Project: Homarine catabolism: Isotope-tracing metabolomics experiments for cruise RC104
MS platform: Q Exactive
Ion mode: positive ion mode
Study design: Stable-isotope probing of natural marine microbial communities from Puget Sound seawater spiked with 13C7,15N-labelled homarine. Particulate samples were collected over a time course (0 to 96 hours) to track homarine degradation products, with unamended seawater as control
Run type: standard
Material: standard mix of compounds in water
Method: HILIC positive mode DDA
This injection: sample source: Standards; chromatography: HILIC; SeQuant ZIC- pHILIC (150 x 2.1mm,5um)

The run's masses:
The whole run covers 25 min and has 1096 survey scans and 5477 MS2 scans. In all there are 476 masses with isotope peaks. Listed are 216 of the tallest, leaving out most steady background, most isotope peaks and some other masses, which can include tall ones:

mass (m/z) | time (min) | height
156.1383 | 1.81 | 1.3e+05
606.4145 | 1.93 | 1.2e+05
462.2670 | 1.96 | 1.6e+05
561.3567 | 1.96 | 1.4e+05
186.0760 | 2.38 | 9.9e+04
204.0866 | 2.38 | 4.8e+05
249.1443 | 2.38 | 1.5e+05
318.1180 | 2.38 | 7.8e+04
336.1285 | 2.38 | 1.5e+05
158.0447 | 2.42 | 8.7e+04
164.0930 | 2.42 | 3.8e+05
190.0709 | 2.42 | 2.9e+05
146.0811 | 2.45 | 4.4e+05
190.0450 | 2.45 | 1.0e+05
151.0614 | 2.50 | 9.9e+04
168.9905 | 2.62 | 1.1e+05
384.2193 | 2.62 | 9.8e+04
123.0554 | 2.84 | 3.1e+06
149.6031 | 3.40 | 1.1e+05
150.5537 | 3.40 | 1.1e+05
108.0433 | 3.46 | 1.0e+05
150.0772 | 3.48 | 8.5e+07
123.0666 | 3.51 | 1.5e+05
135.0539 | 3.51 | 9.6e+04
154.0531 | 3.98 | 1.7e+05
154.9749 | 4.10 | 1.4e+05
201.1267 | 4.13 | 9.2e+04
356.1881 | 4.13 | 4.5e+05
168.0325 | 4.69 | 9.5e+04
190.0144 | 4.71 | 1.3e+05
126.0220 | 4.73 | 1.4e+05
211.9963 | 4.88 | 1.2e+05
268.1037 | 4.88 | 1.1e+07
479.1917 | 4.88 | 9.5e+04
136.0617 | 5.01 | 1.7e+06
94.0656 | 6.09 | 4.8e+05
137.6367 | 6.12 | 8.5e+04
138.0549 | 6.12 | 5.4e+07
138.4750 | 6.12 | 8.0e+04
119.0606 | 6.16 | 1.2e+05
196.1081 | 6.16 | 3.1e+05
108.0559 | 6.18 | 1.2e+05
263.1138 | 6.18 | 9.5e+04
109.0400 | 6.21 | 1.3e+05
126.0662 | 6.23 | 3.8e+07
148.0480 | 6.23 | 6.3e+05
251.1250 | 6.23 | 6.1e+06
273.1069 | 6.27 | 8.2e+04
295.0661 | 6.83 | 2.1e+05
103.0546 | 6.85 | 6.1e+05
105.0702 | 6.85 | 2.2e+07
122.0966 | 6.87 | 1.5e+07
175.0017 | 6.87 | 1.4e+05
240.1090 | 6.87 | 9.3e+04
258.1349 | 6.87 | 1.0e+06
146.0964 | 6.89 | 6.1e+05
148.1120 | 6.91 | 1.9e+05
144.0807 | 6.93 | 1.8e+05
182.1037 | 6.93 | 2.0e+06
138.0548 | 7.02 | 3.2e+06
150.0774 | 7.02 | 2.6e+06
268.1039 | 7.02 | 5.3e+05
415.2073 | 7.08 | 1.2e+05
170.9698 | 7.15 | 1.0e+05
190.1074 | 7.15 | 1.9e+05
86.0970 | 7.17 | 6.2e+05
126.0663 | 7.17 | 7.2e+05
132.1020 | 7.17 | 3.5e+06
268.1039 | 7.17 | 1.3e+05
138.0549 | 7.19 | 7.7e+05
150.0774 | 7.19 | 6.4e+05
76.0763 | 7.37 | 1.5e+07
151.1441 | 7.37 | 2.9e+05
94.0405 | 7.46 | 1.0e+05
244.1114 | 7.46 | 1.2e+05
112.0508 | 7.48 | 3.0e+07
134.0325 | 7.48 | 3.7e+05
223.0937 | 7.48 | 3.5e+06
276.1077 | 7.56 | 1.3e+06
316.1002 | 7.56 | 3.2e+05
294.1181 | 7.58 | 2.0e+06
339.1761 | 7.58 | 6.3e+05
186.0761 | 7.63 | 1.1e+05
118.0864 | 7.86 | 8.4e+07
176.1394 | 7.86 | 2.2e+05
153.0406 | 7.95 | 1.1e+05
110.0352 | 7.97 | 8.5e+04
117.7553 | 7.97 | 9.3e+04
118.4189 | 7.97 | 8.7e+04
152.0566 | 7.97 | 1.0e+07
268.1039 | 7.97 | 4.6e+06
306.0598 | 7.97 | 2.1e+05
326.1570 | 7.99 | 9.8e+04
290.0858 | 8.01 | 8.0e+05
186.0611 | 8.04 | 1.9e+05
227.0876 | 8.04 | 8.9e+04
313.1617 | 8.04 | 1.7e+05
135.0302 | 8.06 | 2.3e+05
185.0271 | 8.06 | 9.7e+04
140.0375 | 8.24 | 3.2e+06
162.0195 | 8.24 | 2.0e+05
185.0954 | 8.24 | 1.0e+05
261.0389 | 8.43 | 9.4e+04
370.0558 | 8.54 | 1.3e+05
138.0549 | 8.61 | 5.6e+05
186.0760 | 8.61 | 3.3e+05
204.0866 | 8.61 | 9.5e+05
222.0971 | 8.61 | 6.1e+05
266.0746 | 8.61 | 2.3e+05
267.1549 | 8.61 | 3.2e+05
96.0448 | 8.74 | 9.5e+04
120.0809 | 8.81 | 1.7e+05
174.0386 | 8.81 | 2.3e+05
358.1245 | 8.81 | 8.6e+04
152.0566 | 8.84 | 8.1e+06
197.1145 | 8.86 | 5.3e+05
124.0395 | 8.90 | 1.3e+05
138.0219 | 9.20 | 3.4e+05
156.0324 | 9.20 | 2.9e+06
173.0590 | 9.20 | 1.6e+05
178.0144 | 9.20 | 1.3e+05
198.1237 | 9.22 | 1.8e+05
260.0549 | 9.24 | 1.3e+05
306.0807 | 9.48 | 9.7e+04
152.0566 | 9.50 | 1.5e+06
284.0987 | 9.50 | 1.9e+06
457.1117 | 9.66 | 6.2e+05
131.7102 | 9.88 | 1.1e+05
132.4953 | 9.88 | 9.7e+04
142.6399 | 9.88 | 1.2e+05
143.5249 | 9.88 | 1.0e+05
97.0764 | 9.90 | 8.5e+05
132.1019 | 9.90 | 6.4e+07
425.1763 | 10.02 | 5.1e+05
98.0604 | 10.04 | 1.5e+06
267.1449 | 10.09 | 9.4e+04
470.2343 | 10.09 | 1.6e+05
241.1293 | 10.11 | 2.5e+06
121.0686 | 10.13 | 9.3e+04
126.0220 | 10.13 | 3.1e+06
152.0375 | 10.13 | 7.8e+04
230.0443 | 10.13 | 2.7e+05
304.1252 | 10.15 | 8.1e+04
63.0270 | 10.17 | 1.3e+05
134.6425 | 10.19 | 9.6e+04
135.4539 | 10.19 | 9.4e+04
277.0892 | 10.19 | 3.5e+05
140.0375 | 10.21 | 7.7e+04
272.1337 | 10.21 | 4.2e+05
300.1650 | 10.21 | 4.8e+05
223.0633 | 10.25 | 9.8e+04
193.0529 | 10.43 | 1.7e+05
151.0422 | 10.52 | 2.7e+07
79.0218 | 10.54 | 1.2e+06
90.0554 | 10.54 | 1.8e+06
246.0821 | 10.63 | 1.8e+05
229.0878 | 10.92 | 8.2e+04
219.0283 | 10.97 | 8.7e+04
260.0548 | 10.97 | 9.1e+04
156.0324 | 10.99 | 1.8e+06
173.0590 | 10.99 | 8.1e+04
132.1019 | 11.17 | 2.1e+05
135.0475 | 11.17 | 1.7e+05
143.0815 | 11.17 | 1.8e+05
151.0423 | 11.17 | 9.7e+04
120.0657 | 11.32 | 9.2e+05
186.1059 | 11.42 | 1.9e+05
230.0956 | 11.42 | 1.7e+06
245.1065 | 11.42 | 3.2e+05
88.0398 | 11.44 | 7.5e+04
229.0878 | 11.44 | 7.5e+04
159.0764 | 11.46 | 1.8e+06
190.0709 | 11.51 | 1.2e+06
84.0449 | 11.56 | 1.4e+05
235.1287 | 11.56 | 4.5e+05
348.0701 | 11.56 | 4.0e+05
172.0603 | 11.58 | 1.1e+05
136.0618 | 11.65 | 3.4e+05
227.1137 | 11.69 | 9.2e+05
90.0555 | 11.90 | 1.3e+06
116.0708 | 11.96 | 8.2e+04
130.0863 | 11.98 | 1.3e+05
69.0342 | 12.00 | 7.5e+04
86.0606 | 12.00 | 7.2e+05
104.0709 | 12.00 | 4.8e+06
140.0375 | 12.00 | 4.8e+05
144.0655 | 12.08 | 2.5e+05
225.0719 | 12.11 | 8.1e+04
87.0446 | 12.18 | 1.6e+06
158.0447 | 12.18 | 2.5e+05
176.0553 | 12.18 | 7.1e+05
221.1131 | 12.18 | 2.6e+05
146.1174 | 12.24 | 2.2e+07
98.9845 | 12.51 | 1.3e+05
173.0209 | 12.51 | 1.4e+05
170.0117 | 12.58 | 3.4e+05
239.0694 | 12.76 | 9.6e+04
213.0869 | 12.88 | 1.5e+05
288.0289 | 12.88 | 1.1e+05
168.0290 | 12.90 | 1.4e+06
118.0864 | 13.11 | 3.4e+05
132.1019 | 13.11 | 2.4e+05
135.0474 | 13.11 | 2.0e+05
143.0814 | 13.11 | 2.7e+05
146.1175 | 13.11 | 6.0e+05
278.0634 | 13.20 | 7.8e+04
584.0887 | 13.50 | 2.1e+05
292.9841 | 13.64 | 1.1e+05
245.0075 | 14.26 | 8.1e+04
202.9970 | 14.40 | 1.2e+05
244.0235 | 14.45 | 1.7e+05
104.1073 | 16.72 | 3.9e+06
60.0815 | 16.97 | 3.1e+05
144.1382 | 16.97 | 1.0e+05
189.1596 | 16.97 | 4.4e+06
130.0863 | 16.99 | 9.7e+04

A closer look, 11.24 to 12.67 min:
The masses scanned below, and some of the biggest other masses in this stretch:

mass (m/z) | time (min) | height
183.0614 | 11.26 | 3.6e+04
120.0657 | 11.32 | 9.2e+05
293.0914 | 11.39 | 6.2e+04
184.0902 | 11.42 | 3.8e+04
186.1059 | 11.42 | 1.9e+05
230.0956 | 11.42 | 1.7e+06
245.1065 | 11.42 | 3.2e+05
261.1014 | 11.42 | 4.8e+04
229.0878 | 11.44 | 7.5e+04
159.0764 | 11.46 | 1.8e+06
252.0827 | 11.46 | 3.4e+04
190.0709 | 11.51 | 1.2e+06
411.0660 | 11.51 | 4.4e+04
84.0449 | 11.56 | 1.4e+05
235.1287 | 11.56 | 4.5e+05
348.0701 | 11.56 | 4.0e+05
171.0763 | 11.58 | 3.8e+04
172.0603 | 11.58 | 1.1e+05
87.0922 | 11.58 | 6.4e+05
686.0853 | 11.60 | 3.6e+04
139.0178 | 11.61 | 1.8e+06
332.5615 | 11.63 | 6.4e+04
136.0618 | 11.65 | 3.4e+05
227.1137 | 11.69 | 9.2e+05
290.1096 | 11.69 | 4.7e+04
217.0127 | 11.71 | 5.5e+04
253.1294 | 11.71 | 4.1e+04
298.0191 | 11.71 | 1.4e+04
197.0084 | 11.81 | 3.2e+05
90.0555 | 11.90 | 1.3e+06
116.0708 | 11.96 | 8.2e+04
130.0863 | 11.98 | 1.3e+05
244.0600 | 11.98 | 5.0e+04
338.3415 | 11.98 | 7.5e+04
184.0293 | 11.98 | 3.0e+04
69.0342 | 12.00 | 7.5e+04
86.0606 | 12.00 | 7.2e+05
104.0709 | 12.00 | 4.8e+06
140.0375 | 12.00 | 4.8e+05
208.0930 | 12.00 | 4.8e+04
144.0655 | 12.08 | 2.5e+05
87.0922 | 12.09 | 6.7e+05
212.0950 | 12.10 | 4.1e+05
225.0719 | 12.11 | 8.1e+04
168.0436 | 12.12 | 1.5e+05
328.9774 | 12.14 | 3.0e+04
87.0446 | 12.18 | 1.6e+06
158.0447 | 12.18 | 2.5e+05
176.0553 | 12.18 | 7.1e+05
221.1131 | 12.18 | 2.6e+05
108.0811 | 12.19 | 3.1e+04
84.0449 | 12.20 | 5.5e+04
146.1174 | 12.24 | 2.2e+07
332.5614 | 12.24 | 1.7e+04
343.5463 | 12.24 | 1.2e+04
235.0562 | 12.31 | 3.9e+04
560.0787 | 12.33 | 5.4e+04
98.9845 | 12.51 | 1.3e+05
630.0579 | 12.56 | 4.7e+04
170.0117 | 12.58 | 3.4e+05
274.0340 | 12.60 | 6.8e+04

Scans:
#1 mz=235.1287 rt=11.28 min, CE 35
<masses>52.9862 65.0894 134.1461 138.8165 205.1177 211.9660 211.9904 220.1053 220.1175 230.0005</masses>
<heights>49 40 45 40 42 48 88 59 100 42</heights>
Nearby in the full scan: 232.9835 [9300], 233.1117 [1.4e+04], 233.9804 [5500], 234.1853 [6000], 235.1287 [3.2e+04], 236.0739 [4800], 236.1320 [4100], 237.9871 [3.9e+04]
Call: Composition C9H19N2O5+; not identified further. This scan alone may not settle the call.

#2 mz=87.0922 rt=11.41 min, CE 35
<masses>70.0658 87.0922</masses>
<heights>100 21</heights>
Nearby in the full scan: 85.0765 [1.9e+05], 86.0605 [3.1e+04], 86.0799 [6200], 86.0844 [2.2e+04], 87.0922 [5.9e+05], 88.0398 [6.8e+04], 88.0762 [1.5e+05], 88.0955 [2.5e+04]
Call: C4H11N2+; most likely C4H10N2 as [M+H]+. No structure assigned. Estimated probability 0.85.
Chance of each structure for C4H10N2 [M+H]+:
- 2-methylprop-1-ene-1,1-diamine, CC(C)=C(N)N: 11%
- 1-imino-2-methylpropan-2-amine, CC(C)(N)C=N: 4%
- but-3-ene-1,1-diamine, C=CCC(N)N: 4%
- 2-(methylideneamino)propan-2-amine, C=NC(C)(C)N: 4%
- pyrrolidin-3-amine, NC1CCNC1: 3%
- not listed: 74%

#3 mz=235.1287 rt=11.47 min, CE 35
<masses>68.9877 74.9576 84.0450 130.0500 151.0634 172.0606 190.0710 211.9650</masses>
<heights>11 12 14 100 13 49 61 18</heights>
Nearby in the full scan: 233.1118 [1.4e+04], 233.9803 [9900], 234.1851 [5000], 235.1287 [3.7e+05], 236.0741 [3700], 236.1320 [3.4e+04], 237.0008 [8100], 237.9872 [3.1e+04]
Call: Fragment formulas: 190.0710 C7H12NO5+, 172.0606 C7H10NO4+, 130.0500 C5H8NO3+, 84.0450 C4H6NO+. Likely 2-(butanoylamino)pentanedioic acid, CCCC(=O)NC(CCC(=O)O)C(=O)O (C9H15NO5, [M+NH4]+). Estimated probability 0.73.
Chance of each structure for C9H15NO5 [M+NH4]+:
- 2-(butanoylamino)pentanedioic acid, CCCC(=O)NC(CCC(=O)O)C(=O)O: 73%
- not listed: 27%

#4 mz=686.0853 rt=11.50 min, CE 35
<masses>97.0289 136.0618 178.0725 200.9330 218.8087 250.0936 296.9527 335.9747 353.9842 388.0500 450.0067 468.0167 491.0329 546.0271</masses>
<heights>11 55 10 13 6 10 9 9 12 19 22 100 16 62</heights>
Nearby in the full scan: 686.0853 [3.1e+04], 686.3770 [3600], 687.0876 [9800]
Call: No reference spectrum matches. No confident formula. Small ions: 136.0618 C5H6N5+, 97.0289 C5H5O2+. Commonly read as 136.0618 (protonated adenine), though other structures fit.

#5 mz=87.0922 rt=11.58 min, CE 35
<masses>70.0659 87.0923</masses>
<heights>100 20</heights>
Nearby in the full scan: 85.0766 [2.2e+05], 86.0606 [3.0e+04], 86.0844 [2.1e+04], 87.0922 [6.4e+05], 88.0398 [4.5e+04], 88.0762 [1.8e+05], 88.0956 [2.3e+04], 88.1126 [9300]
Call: C4H11N2+; most likely C4H10N2 as [M+H]+. No structure assigned. Estimated probability 0.85.
Chance of each structure for C4H10N2 [M+H]+:
- 2-methylprop-1-ene-1,1-diamine, CC(C)=C(N)N: 11%
- 1-imino-2-methylpropan-2-amine, CC(C)(N)C=N: 4%
- but-3-ene-1,1-diamine, C=CCC(N)N: 4%
- 2-(methylideneamino)propan-2-amine, C=NC(C)(C)N: 4%
- pyrrolidin-3-amine, NC1CCNC1: 3%
- not listed: 74%

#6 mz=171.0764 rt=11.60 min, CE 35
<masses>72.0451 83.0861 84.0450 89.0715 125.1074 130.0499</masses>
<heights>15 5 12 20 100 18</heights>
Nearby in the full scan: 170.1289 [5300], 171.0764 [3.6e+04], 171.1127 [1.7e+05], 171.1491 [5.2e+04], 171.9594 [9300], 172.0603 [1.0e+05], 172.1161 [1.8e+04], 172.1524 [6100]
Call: Assigned product ions: 130.0499 C5H8NO3+, 89.0715 C3H9N2O+, 72.0451 C3H6NO+. Ion formula probably C7H11N2O3+. The spectrum may be mixed.

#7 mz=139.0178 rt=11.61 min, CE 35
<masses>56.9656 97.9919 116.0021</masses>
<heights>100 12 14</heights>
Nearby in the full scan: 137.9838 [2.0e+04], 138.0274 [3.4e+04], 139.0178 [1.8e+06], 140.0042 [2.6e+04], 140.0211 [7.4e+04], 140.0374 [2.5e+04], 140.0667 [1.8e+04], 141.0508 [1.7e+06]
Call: Likely inorganic or metal-containing ion. This scan alone may not settle the call. Estimated probability 0.78.

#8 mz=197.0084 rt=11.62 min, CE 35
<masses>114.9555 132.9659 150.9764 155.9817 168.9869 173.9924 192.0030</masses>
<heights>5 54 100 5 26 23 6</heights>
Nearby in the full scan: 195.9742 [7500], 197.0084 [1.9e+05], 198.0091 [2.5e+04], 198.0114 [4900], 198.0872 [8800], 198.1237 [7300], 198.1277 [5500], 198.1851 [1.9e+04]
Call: Likely inorganic or metal-containing ion. Estimated probability 0.80.

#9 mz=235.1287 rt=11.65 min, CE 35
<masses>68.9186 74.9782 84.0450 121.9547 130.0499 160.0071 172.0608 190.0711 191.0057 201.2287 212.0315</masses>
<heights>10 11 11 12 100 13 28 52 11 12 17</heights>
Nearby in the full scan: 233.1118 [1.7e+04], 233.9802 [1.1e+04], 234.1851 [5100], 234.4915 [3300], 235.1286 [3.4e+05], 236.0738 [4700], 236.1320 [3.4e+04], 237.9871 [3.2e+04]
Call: Assigned ions: 190.0711 C7H12NO5+, 172.0608 C7H10NO4+, 130.0499 C5H8NO3+, 84.0450 C4H6NO+. Ion formula probably C9H19N2O5+. Estimated probability 0.88. Likely class: Carboxylic acids and derivatives.

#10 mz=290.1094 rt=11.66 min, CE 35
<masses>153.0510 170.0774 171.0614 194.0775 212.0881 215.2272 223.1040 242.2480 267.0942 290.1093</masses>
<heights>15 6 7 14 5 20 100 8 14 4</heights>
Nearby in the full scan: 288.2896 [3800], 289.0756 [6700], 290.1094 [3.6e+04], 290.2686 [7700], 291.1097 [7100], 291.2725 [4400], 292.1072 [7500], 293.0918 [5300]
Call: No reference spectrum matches. No confident formula.

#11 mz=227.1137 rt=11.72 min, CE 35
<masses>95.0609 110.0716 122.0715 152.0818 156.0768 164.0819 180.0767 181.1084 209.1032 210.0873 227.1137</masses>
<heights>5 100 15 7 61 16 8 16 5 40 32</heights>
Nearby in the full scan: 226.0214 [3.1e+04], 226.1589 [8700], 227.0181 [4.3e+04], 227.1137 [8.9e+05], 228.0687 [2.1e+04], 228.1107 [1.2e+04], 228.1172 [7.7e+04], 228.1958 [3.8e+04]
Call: Neutral losses: H3N (ammonia) to 210.0873. Diagnostic: 110.0716 histidine immonium. Carnosine, C9H14N4O3, [M+H]+, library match (level 2). SMILES NCCC(O)=NC(Cc1cnc[nH]1)C(=O)O

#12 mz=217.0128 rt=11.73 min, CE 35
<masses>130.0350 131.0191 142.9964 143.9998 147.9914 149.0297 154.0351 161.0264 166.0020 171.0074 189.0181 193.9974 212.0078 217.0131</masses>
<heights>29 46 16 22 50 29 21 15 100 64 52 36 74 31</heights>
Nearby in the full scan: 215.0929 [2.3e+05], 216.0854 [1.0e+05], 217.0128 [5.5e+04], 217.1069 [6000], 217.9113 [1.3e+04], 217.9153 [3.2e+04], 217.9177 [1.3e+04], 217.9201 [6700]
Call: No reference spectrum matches. No confident formula. Precursor loses CO to 189.0181, CH2O2 to 171.0074.

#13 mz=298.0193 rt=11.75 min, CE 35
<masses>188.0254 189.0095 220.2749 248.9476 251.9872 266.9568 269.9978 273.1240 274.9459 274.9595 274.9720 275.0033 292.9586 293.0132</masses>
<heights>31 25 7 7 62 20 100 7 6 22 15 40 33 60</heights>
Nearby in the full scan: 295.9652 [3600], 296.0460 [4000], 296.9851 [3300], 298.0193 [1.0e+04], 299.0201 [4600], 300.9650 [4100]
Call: Likely iron adduct ion: FeC11H16NO3S+. Estimated probability 0.56.

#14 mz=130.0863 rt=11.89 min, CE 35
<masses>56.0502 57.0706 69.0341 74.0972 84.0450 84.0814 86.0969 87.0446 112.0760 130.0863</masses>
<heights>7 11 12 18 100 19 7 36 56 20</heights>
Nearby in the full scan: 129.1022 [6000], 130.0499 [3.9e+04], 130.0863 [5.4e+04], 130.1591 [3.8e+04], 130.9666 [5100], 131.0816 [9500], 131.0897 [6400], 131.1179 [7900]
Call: Peaks explained: 112.0760 C6H10NO+, 87.0446 C4H7O2+, 84.0814 C5H10N+, 84.0450 C4H6NO+. C6H12NO2+; most likely C6H11NO2 as [M+H]+. No structure assigned. Estimated probability 0.81. The spectrum may be mixed.

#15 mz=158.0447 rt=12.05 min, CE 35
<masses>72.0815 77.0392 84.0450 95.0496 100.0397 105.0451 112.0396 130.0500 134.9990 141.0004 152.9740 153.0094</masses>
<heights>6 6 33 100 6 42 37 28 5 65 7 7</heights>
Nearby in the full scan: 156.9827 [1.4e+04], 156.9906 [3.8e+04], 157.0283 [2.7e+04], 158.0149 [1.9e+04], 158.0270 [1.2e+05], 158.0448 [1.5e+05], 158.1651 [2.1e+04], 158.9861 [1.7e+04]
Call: Peaks explained: 130.0500 C5H8NO3+, 112.0396 C5H6NO2+, 100.0397 C4H6NO2+, 84.0450 C4H6NO+. Composition C6H8NO4+; not identified further. The spectrum may be mixed.

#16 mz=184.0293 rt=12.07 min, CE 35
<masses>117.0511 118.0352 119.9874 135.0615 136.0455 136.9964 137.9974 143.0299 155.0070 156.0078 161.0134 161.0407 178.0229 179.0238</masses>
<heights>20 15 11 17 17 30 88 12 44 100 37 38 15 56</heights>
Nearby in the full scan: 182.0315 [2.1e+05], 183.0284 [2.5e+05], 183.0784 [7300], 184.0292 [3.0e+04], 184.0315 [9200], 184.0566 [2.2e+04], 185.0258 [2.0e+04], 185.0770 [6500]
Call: Likely iron adduct ion: FeC6H12N2O+. Estimated probability 0.80. The spectrum may be mixed.

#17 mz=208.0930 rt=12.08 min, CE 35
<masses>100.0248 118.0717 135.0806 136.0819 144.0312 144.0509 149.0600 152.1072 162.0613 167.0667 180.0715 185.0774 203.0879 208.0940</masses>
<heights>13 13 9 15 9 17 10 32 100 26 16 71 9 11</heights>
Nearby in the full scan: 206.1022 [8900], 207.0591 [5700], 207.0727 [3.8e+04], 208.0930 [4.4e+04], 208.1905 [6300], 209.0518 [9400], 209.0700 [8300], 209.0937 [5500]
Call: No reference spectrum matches. No confident formula. Small ions: 152.1072 C9H14NO+, 135.0806 C9H11O+.

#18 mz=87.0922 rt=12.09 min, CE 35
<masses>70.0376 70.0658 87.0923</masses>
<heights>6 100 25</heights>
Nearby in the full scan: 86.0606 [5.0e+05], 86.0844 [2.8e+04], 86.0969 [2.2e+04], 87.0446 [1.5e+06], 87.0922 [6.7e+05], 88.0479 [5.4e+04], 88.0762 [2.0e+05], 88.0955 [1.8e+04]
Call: C4H11N2+; most likely C4H10N2 as [M+H]+. No structure assigned. Estimated probability 0.87. The spectrum may be mixed.

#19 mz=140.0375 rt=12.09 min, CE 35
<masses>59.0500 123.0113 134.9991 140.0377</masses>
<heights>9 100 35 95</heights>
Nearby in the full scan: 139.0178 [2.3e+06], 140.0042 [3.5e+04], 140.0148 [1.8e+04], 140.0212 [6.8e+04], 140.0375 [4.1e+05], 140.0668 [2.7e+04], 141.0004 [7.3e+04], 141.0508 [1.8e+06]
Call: Fragment formulas: 123.0113 C3H7O3S+, 59.0500 C3H7O+. Composition C3H10NO3S+; not identified further. Estimated probability 1.00.

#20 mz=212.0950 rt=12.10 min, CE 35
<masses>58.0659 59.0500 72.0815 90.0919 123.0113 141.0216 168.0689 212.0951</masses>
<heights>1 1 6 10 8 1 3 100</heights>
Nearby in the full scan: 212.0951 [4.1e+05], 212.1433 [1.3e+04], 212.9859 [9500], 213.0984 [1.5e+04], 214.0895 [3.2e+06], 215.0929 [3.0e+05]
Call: Assigned ions: 123.0113 C3H7O3S+, 90.0919 C4H12NO+. Composition C7H18NO4S+; not identified further. Estimated probability 1.00. Likely class: Organic sulfonic acids and derivatives.

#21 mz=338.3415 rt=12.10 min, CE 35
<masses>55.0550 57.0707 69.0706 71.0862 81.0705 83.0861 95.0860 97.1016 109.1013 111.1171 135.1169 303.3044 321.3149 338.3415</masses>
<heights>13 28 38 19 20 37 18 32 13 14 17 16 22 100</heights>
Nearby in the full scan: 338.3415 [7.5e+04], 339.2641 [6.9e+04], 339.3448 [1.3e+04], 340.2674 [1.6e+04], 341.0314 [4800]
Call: Peaks explained: 97.1016 C7H13+, 83.0861 C6H11+, 81.0705 C6H9+, 71.0862 C5H11+, 69.0706 C5H9+, 57.0707 C4H9+. C22H44NO+; most likely C22H43NO as [M+H]+. No structure assigned. Estimated probability 0.93. Likely class: Fatty Acyls.

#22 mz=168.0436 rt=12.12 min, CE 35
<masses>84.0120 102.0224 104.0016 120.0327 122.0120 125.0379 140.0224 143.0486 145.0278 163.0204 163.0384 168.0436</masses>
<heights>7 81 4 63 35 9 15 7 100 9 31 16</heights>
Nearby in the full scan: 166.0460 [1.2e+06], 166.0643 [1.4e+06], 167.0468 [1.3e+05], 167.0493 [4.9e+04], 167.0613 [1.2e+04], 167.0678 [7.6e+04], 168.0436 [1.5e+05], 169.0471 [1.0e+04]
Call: Composition C3H10N3O3S+; not identified further. This scan alone may not settle the call. Some main peaks are unassigned, so the spectrum may be mixed.

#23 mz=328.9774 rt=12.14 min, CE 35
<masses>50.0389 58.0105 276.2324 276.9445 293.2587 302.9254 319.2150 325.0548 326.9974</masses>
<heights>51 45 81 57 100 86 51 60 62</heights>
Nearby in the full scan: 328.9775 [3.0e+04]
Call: Likely inorganic or metal-containing ion. This scan alone may not settle the call. Estimated probability 0.78.

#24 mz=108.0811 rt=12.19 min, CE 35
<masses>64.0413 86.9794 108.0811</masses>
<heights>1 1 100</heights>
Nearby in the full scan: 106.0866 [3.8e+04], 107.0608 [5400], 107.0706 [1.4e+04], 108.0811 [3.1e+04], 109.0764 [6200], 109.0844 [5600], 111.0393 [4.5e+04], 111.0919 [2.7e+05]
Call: Composition C7H10N+; not identified further. This scan alone may not settle the call.

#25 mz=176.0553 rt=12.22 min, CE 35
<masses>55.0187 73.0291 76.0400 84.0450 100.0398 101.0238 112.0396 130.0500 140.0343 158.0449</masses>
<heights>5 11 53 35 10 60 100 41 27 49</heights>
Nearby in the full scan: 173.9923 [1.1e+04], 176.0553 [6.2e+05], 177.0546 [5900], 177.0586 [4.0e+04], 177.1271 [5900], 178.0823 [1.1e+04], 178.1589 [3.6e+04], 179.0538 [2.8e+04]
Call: Assigned product ions: 158.0449 C6H8NO4+, 130.0500 C5H8NO3+, 112.0396 C5H6NO2+, 101.0238 C4H5O3+, 84.0450 C4H6NO+, 76.0400 C2H6NO2+. Tentatively succinylglycine, O=C(O)CCC(=O)NCC(=O)O (C6H9NO5, [M+H]+). Estimated probability 0.68. Likely class: Carboxylic acids and derivatives.
Chance of each structure for C6H9NO5 [M+H]+:
- succinylglycine, O=C(O)CCC(=O)NCC(=O)O: 68%
- not listed: 32%

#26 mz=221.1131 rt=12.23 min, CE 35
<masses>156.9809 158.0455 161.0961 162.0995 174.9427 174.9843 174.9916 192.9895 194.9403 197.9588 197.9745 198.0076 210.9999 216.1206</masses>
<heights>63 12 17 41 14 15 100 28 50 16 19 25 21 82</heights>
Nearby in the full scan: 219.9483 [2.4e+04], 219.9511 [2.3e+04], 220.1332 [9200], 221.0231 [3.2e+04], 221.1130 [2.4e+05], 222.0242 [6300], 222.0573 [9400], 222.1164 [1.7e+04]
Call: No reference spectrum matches. No confident formula.

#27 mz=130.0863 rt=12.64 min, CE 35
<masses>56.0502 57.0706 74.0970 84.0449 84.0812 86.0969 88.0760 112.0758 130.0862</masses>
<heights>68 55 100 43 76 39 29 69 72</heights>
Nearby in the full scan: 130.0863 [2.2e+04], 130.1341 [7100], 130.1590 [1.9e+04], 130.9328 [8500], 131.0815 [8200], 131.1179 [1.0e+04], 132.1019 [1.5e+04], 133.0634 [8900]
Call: C6H12NO2+; most likely C6H11NO2 as [M+H]+. No structure assigned. This scan alone may not settle the call. Estimated probability 0.81. The spectrum may be mixed.

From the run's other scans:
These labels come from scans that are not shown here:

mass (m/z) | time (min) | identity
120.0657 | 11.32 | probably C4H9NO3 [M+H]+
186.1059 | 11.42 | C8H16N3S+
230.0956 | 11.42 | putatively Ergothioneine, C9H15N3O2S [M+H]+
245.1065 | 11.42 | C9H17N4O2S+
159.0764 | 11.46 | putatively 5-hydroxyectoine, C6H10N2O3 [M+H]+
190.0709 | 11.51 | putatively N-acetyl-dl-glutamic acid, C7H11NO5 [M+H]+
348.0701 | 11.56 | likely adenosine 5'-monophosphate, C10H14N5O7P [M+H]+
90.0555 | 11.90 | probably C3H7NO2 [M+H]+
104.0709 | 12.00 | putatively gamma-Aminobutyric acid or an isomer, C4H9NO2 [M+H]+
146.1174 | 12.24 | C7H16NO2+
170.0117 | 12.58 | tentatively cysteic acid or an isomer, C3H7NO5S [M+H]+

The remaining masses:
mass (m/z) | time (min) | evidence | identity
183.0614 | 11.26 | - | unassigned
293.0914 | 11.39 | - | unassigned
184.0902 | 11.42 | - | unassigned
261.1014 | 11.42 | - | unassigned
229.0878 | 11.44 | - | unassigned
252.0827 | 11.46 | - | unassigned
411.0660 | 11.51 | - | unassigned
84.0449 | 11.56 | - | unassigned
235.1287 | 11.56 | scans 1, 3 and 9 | likely 2-(butanoylamino)pentanedioic acid, C9H15NO5 [M+NH4]+
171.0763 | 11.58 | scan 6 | tentatively C7H11N2O3+ (the spectrum may be mixed)
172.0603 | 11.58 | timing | probably [M+H-H2O]+ of the molecule that gives 190.0709 (putatively N-acetyl-dl-glutamic acid)
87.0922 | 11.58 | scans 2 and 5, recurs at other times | probably C4H10N2 [M+H]+ (perhaps background, or a peak's tail)
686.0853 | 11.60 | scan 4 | unassigned
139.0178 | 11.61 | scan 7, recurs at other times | probably an inorganic or metal-containing ion (perhaps background, or a peak's tail)
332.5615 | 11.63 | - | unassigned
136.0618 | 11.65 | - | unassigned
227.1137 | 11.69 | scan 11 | putatively Carnosine, C9H14N4O3 [M+H]+
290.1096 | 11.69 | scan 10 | unassigned
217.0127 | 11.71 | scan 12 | unassigned
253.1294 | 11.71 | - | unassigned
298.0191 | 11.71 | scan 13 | probably an iron adduct ion
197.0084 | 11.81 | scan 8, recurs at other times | probably an inorganic or metal-containing ion (perhaps background, or a peak's tail)
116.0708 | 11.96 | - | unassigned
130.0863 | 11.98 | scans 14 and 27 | probably C6H11NO2 [M+H]+ (the spectrum may be mixed)
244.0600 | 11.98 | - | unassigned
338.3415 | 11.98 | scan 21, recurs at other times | probably C22H43NO [M+H]+ (perhaps background, or a peak's tail)
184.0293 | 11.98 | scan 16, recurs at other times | probably an iron adduct ion (perhaps background, or a peak's tail)
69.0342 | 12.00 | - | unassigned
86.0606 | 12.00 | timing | probably [M+H-H2O]+ of the molecule that gives 104.0709 (putatively gamma-Aminobutyric acid or an isomer)
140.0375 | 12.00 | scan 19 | C3H10NO3S+
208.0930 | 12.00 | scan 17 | unassigned
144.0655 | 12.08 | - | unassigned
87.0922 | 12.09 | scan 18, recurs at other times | probably C4H10N2 [M+H]+ (the spectrum may be mixed) (perhaps background, or a peak's tail)
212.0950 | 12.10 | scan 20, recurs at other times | C7H18NO4S+ (perhaps background, or a peak's tail)
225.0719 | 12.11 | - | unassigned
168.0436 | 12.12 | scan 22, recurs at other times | probably C3H10N3O3S+ (the spectrum may be mixed) (perhaps background, or a peak's tail)
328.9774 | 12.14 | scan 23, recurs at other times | probably an inorganic or metal-containing ion (perhaps background, or a peak's tail)
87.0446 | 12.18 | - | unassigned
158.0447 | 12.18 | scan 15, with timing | probably [M+H-H2O]+ of the molecule that gives 176.0553 (tentatively succinylglycine)
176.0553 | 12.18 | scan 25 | tentatively succinylglycine, C6H9NO5 [M+H]+
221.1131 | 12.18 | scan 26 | unassigned
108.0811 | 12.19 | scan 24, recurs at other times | probably C7H10N+ (perhaps background, or a peak's tail)
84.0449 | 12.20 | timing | probably an in-source fragment of the molecule that gives 176.0553 (tentatively succinylglycine)
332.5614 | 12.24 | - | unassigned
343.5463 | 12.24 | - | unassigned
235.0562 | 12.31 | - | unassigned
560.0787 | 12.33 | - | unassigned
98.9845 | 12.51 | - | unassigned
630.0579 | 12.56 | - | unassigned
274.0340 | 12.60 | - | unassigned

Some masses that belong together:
- At 11.51 min, 2 masses probably come from one molecule, putatively N-acetyl-dl-glutamic acid (C7H11NO5): 190.0709 [M+H]+ and 172.0603 [M+H-H2O]+.
- At 12.00 min, 2 masses probably come from one molecule, putatively gamma-Aminobutyric acid or an isomer (C4H9NO2): 104.0709 [M+H]+ and 86.0606 [M+H-H2O]+.
- At 12.18 min, 3 masses probably come from one molecule, tentatively succinylglycine (C6H9NO5): 176.0553 [M+H]+, 158.0447 [M+H-H2O]+ and 84.0449 fragment.